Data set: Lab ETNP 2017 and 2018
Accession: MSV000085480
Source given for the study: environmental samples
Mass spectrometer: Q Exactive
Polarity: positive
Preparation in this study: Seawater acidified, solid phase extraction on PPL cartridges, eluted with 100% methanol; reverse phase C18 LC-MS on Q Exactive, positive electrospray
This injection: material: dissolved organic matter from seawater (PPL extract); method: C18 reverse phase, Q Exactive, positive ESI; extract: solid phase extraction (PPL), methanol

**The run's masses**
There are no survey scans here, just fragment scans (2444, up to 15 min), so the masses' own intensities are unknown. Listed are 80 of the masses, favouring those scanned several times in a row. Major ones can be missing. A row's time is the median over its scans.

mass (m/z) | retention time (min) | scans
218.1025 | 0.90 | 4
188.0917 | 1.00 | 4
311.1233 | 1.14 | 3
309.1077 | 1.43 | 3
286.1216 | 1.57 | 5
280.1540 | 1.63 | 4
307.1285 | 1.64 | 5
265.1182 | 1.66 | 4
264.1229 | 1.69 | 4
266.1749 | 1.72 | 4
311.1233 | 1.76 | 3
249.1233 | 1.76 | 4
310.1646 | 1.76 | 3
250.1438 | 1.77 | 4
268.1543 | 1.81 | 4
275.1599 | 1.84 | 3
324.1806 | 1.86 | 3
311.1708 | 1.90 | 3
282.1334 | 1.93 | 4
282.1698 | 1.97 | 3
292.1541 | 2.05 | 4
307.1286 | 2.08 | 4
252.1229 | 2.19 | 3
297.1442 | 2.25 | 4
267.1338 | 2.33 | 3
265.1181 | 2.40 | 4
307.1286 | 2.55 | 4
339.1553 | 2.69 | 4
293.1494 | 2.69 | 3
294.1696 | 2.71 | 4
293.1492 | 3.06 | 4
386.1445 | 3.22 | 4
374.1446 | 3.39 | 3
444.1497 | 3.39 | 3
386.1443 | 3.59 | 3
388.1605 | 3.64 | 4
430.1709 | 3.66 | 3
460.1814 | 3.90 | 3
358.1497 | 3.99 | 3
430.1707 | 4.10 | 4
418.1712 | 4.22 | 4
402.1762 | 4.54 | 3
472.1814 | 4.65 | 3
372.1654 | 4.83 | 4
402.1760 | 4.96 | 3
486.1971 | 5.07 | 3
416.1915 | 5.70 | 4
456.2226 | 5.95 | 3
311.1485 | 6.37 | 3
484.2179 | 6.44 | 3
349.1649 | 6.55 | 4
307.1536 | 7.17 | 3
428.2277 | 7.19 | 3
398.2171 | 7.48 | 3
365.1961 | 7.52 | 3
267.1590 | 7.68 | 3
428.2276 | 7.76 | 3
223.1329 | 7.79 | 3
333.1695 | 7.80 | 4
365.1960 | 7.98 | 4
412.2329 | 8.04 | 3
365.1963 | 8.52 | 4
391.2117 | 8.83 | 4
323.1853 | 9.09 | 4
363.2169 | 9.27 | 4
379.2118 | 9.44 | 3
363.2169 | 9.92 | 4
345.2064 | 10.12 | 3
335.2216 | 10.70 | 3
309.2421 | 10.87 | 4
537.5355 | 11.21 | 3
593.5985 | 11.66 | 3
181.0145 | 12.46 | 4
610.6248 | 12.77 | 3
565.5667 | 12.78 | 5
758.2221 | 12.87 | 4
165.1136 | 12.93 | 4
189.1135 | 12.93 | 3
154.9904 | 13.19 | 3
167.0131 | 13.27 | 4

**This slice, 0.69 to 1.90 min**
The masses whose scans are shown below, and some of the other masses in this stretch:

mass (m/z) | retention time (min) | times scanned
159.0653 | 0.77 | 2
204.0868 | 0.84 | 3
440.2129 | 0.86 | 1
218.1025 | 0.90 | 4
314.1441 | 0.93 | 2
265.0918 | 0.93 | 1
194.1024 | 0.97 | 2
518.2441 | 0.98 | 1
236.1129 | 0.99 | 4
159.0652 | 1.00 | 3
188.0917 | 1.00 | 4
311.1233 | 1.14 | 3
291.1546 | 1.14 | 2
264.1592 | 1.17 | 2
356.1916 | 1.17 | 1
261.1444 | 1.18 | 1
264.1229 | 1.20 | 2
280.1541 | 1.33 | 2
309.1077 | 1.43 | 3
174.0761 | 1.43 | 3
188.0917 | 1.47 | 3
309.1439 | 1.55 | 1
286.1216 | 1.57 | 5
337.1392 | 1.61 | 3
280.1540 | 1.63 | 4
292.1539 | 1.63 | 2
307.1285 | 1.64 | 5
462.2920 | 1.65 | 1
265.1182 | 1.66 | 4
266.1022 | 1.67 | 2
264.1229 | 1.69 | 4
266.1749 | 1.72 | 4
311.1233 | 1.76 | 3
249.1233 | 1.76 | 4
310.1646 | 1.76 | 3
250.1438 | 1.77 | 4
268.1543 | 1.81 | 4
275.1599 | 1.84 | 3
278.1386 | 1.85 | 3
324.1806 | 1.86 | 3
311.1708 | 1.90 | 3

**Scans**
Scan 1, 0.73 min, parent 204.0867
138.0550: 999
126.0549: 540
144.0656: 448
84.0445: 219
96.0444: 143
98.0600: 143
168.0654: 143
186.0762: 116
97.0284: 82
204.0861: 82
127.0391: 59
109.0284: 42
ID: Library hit: N-acetylglucosamine; C8H15NO6; [M+H-H2O]+; CC(O)=NC1C(O)OC(CO)C(O)C1O. The isomer N-Acetyl-D-Mannosamine (CC(=O)NC(C=O)C(O)C(O)C(O)CO) fits about as well. Belongs to Organic oxygen compounds > Organooxygen compounds.
Fragment ions: m/z 84.0445 C4H6NO+ | m/z 96.0444 C5H6NO+ | m/z 97.0284 C5H5O2+ | m/z 98.0600 C5H8NO+ | m/z 109.0284 C6H5O2+ | m/z 126.0549 C6H8NO2+ | m/z 127.0391 C6H7O3+ | m/z 138.0550 C7H8NO2+ | m/z 144.0656 C6H10NO3+ | m/z 168.0654 C8H10NO3+ | m/z 186.0762 C8H12NO4+ | m/z 204.0861 precursor

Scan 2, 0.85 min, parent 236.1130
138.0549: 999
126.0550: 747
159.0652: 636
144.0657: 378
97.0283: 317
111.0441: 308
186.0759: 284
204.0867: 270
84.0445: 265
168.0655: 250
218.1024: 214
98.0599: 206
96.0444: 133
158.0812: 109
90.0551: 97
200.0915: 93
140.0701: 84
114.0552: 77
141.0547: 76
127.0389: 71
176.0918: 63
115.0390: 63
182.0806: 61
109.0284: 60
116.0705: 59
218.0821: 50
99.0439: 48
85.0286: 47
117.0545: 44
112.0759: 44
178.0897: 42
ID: [M+H]+ of C9H17NO6; probably Methyl 2-acetamido-2-deoxy-glucopyranoside, COC1OC(CO)C(O)C(O)C1NC(C)=O or a near isomer. (p = 0.76). Likely class: Organooxygen compounds.
Fragment ions: m/z 84.0445 C4H6NO+ | m/z 85.0286 C4H5O2+ | m/z 90.0551 C3H8NO2+ | m/z 96.0444 C5H6NO+ | m/z 97.0283 C5H5O2+ | m/z 98.0599 C5H8NO+ | m/z 99.0439 C5H7O2+ | m/z 109.0284 C6H5O2+ | m/z 111.0441 C6H7O2+ | m/z 112.0759 C6H10NO+ | m/z 114.0552 C5H8NO2+ | m/z 115.0390 C5H7O3+ | m/z 116.0705 C5H10NO2+ | m/z 117.0545 C5H9O3+ | m/z 126.0550 C6H8NO2+ | m/z 127.0389 C6H7O3+ | m/z 138.0549 C7H8NO2+ | m/z 140.0701 C7H10NO2+ | m/z 141.0547 C7H9O3+ | m/z 144.0657 C6H10NO3+ | m/z 158.0812 C7H12NO3+ | m/z 159.0652 C7H11O4+ | m/z 168.0655 C8H10NO3+ | m/z 176.0918 C7H14NO4+ | m/z 182.0806 C9H12NO3+ | m/z 186.0759 C8H12NO4+ | m/z 200.0915 C9H14NO4+ | m/z 204.0867 C8H14NO5+ | m/z 218.1024 C9H16NO5+

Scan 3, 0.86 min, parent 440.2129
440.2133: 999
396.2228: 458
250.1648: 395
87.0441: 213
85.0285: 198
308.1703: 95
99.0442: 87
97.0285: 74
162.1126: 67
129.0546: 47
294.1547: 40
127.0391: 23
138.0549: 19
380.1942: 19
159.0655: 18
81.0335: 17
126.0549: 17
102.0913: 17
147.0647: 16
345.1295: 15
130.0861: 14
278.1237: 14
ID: Precursor ion composition C18H34NO11+; no structure assigned.
Fragment ions: m/z 85.0285 C4H5O2+ | m/z 87.0441 C4H7O2+ | m/z 97.0285 C5H5O2+ | m/z 99.0442 C5H7O2+ | m/z 127.0391 C6H7O3+ | m/z 129.0546 C6H9O3+ | m/z 162.1126 C7H16NO3+ | m/z 250.1648 C11H24NO5+ | m/z 294.1547 C12H24NO7+ | m/z 308.1703 C13H26NO7+ | m/z 396.2228 C17H34NO9+ | m/z 440.2133 precursor

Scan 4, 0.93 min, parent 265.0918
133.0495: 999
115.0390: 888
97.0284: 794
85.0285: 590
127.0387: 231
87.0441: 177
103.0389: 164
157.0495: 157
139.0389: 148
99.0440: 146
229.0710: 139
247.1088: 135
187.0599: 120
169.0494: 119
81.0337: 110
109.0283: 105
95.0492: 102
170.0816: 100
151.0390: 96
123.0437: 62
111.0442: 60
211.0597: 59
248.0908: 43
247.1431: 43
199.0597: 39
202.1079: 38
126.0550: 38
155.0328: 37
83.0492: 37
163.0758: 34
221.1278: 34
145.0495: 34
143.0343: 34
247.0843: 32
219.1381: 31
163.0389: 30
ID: Ion formula C10H17O8+; adduct and structure open. (p = 0.99).
Fragment ions: m/z 81.0337 C5H5O+ | m/z 85.0285 C4H5O2+ | m/z 87.0441 C4H7O2+ | m/z 95.0492 C6H7O+ | m/z 97.0284 C5H5O2+ | m/z 99.0440 C5H7O2+ | m/z 103.0389 C4H7O3+ | m/z 109.0283 C6H5O2+ | m/z 111.0442 C6H7O2+ | m/z 115.0390 C5H7O3+ | m/z 123.0437 C7H7O2+ | m/z 127.0387 C6H7O3+ | m/z 133.0495 C5H9O4+ | m/z 139.0389 C7H7O3+ | m/z 151.0390 C8H7O3+ | m/z 157.0495 C7H9O4+ | m/z 169.0494 C8H9O4+ | m/z 187.0599 C8H11O5+ | m/z 211.0597 C10H11O5+ | m/z 229.0710 C10H13O6+

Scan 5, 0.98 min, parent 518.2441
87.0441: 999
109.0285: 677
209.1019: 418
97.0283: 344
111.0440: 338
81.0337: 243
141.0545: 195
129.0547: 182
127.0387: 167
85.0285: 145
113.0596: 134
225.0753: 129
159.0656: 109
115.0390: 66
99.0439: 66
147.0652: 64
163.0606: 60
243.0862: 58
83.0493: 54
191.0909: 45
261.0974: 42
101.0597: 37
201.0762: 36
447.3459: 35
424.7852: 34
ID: Ion C20H40NO14+, likely [M+NH4]+ of C20H36O14; structure open. (p = 0.97). Likely class: Organooxygen compounds.
Fragment ions: m/z 81.0337 C5H5O+ | m/z 83.0493 C5H7O+ | m/z 85.0285 C4H5O2+ | m/z 87.0441 C4H7O2+ | m/z 97.0283 C5H5O2+ | m/z 99.0439 C5H7O2+ | m/z 109.0285 C6H5O2+ | m/z 111.0440 C6H7O2+ | m/z 113.0596 C6H9O2+ | m/z 115.0390 C5H7O3+ | m/z 127.0387 C6H7O3+ | m/z 129.0547 C6H9O3+ | m/z 141.0545 C7H9O3+ | m/z 147.0652 C6H11O4+ | m/z 159.0656 C7H11O4+ | m/z 163.0606 C6H11O5+ | m/z 191.0909 C8H15O5+ | m/z 209.1019 C8H17O6+ | m/z 225.0753 C11H13O5+ | m/z 243.0862 C11H15O6+ | m/z 261.0974 C11H17O7+

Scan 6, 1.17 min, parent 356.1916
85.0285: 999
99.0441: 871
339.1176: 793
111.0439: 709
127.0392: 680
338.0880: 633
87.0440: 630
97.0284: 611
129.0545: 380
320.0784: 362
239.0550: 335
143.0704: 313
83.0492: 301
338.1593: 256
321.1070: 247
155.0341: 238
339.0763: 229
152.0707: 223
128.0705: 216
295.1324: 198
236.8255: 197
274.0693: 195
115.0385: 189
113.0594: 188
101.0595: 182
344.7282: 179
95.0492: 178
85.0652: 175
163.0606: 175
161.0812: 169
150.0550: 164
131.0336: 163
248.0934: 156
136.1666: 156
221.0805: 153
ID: Ion formula C14H30NO9+; adduct and structure open. (p = 0.91).
Fragment ions: m/z 83.0492 C5H7O+ | m/z 85.0285 C4H5O2+ | m/z 85.0652 C5H9O+ | m/z 87.0440 C4H7O2+ | m/z 95.0492 C6H7O+ | m/z 97.0284 C5H5O2+ | m/z 99.0441 C5H7O2+ | m/z 101.0595 C5H9O2+ | m/z 111.0439 C6H7O2+ | m/z 113.0594 C6H9O2+ | m/z 115.0385 C5H7O3+ | m/z 127.0392 C6H7O3+ | m/z 129.0545 C6H9O3+ | m/z 131.0336 C5H7O4+ | m/z 143.0704 C7H11O3+ | m/z 150.0550 C8H8NO2+ | m/z 152.0707 C8H10NO2+ | m/z 155.0341 C7H7O4+ | m/z 161.0812 C7H13O4+ | m/z 163.0606 C6H11O5+

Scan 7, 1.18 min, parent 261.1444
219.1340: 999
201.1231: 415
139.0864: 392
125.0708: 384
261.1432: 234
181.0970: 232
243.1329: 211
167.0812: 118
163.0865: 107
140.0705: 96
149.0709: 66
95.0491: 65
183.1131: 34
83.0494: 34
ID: Ion formula C11H21N2O5+; adduct and structure open. (p = 0.98).
Fragment ions: m/z 95.0491 C6H7O+ | m/z 125.0708 C6H9N2O+ | m/z 139.0864 C7H11N2O+ | m/z 140.0705 C7H10NO2+ | m/z 149.0709 C8H9N2O+ | m/z 163.0865 C9H11N2O+ | m/z 167.0812 C8H11N2O2+ | m/z 181.0970 C9H13N2O2+ | m/z 201.1231 C9H17N2O3+ | m/z 219.1340 C9H19N2O4+ | m/z 261.1432 precursor

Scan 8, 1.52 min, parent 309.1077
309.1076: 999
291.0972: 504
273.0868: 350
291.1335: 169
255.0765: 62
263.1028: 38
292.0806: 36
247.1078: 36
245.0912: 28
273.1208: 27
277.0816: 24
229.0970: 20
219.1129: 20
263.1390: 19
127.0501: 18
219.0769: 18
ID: Ion C14H17N2O6+, likely [M+H]+ of C14H16N2O6; structure open. (p = 0.87).
Fragment ions: m/z 245.0912 C13H13N2O3+ | m/z 247.1078 C13H15N2O3+ | m/z 255.0765 C14H11N2O3+ | m/z 263.1028 C13H15N2O4+ | m/z 273.0868 C14H13N2O4+ | m/z 277.0816 C13H13N2O5+ | m/z 291.0972 C14H15N2O5+ | m/z 292.0806 C14H14NO6+ | m/z 309.1076 precursor

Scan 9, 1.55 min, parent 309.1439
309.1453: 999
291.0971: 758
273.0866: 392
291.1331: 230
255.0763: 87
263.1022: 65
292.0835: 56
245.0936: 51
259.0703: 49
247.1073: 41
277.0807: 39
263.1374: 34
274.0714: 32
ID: Best ion formula, uncertain: C15H21N2O5+. A better scan would help confirm this.

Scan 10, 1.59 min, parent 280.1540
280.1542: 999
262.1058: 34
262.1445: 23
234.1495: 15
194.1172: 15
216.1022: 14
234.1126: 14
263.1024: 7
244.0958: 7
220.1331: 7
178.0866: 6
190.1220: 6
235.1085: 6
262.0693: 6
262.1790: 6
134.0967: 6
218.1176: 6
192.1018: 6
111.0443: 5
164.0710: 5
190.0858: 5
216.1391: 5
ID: Ion formula C15H22NO4+; adduct and structure open. (p = 0.99).
Fragment ions: m/z 111.0443 C6H7O2+ | m/z 134.0967 C9H12N+ | m/z 164.0710 C9H10NO2+ | m/z 178.0866 C10H12NO2+ | m/z 190.0858 C11H12NO2+ | m/z 190.1220 C12H16NO+ | m/z 192.1018 C11H14NO2+ | m/z 194.1172 C11H16NO2+ | m/z 216.1022 C13H14NO2+ | m/z 216.1391 C14H18NO+ | m/z 218.1176 C13H16NO2+ | m/z 220.1331 C13H18NO2+ | m/z 234.1126 C13H16NO3+ | m/z 234.1495 C14H20NO2+ | m/z 262.1445 C15H20NO3+ | m/z 280.1542 precursor

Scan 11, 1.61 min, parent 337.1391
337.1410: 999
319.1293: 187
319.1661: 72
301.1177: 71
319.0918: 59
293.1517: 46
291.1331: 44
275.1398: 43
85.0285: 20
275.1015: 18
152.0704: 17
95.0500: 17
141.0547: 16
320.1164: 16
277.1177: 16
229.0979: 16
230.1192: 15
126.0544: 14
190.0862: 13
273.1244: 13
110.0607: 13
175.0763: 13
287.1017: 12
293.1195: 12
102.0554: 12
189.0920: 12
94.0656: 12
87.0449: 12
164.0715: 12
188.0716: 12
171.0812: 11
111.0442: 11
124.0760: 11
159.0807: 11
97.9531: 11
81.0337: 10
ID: Best ion formula, uncertain: C16H21N2O6+. (p = 0.73).
Fragment ions: m/z 81.0337 C5H5O+ | m/z 85.0285 C4H5O2+ | m/z 87.0449 C4H7O2+ | m/z 94.0656 C6H8N+ | m/z 95.0500 C6H7O+ | m/z 102.0554 C4H8NO2+ | m/z 110.0607 C6H8NO+ | m/z 111.0442 C6H7O2+ | m/z 124.0760 C7H10NO+ | m/z 126.0544 C6H8NO2+ | m/z 141.0547 C7H9O3+ | m/z 152.0704 C8H10NO2+ | m/z 159.0807 C11H11O+ | m/z 164.0715 C9H10NO2+ | m/z 171.0812 C12H11O+ | m/z 175.0763 C11H11O2+ | m/z 189.0920 C12H13O2+ | m/z 190.0862 C11H12NO2+ | m/z 229.0979 C13H13N2O2+ | m/z 273.1244 C15H17N2O3+ | m/z 275.1398 C15H19N2O3+ | m/z 277.1177 C14H17N2O4+ | m/z 287.1017 C15H15N2O4+ | m/z 291.1331 C15H19N2O4+ | m/z 301.1177 C16H17N2O4+ | m/z 319.1293 C16H19N2O5+ | m/z 337.1410 precursor

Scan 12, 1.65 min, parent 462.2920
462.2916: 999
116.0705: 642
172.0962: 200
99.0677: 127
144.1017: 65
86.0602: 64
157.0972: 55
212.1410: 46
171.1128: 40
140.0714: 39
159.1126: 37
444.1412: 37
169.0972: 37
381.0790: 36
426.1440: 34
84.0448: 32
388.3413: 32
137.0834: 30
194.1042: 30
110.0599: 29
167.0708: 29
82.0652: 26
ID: Small ions: 171.1128 C8H15N2O2+, 169.0972 C8H13N2O2+, 159.1126 C7H15N2O2+, 144.1017 C7H14NO2+, 116.0705 C5H10NO2+, 86.0602 C4H8NO+, 84.0448 C4H6NO+. Formula: undetermined. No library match.

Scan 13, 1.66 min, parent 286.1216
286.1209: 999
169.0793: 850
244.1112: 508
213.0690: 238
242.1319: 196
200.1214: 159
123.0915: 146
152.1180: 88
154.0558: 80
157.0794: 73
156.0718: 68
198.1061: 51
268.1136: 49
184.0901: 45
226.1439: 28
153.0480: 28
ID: Ion C12H20N3O3S+, likely [M+H]+ of C12H19N3O3S; structure open. (p = 0.80).
Fragment ions: m/z 123.0915 C7H11N2+ | m/z 152.1180 C8H14N3+ | m/z 157.0794 C7H13N2S+ | m/z 169.0793 C8H13N2S+ | m/z 184.0901 C8H14N3S+ | m/z 198.1061 C9H16N3S+ | m/z 200.1214 C9H18N3S+ | m/z 213.0690 C9H13N2O2S+ | m/z 242.1319 C11H20N3OS+ | m/z 244.1112 C10H18N3O2S+ | m/z 286.1209 precursor
Structure candidates for C12H19N3O3S [M+H]+, most likely first: 0.20 CSc1c(CC(C(=O)[O-])N(C)C(C)=O)[n+](C)cn1C (in silico) | 0.80 something else

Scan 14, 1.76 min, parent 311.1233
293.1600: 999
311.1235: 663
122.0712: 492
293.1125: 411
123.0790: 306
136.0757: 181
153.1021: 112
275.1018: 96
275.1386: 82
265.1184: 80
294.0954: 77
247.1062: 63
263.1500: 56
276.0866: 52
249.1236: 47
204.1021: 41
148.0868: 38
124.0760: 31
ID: Ion C14H19N2O6+, likely [M+H]+ of C14H18N2O6; structure open.

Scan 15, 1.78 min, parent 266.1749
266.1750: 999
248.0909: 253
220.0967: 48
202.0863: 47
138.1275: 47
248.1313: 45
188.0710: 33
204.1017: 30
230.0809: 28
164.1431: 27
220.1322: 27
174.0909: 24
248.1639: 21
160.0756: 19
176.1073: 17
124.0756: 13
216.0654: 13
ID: Ion formula C15H24NO3+; adduct and structure open. A better scan would help confirm this.

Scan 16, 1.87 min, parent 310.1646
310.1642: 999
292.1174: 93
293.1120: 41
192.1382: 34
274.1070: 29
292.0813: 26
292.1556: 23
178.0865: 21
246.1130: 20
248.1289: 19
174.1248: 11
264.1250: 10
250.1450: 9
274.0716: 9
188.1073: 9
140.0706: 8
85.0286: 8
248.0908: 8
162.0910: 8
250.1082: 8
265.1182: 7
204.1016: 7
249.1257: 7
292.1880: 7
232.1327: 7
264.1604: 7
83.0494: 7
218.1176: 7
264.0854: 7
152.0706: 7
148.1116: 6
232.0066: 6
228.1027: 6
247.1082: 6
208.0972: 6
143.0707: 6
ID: Best ion formula, uncertain: C16H24NO5+.

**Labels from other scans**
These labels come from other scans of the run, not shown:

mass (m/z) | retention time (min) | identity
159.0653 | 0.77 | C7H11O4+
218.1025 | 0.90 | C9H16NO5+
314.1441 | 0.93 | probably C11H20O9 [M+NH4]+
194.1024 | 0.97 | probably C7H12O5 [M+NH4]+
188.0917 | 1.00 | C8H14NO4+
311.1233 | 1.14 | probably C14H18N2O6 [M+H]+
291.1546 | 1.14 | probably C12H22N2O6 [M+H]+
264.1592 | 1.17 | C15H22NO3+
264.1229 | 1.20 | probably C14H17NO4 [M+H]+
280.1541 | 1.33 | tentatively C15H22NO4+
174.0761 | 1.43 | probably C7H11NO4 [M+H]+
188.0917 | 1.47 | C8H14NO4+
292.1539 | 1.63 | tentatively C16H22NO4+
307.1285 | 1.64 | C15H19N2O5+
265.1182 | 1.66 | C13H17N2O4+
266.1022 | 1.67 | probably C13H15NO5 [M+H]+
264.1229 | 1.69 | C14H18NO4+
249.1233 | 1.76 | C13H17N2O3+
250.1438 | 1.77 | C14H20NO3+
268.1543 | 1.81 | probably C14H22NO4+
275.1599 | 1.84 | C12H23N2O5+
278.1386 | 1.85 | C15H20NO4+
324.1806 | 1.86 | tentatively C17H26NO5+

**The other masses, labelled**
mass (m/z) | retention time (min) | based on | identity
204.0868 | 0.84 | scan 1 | putatively N-acetylglucosamine or an isomer, C8H15NO6 [M+H-H2O]+
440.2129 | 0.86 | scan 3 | C18H34NO11+
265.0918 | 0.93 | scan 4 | C10H17O8+
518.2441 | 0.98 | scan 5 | probably C20H36O14 [M+NH4]+
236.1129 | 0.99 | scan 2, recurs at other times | likely Methyl 2-acetamido-2-deoxy-glucopyranoside or an isomer, C9H17NO6 [M+H]+ (perhaps background, or a peak's tail)
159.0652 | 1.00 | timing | probably [M+H-H2O]+ of the molecule that gives 194.1024 (C7H12O5)
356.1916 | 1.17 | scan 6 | C14H30NO9+
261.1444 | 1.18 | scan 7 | C11H21N2O5+
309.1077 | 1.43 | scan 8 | probably C14H16N2O6 [M+H]+
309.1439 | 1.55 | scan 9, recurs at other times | tentatively C15H21N2O5+ (perhaps background, or a peak's tail)
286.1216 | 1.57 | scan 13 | probably C12H19N3O3S [M+H]+
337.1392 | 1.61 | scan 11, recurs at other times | tentatively C16H21N2O6+ (perhaps background, or a peak's tail)
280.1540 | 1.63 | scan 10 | C15H22NO4+
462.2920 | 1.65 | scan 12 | unknown
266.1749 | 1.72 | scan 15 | probably C15H24NO3+
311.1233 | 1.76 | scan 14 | probably C14H18N2O6 [M+H]+
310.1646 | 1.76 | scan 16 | tentatively C16H24NO5+
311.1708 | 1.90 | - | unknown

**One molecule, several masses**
- At 0.97 min, 2 masses probably come from one molecule, C7H12O5: 194.1024 [M+NH4]+ and 159.0652 [M+H-H2O]+.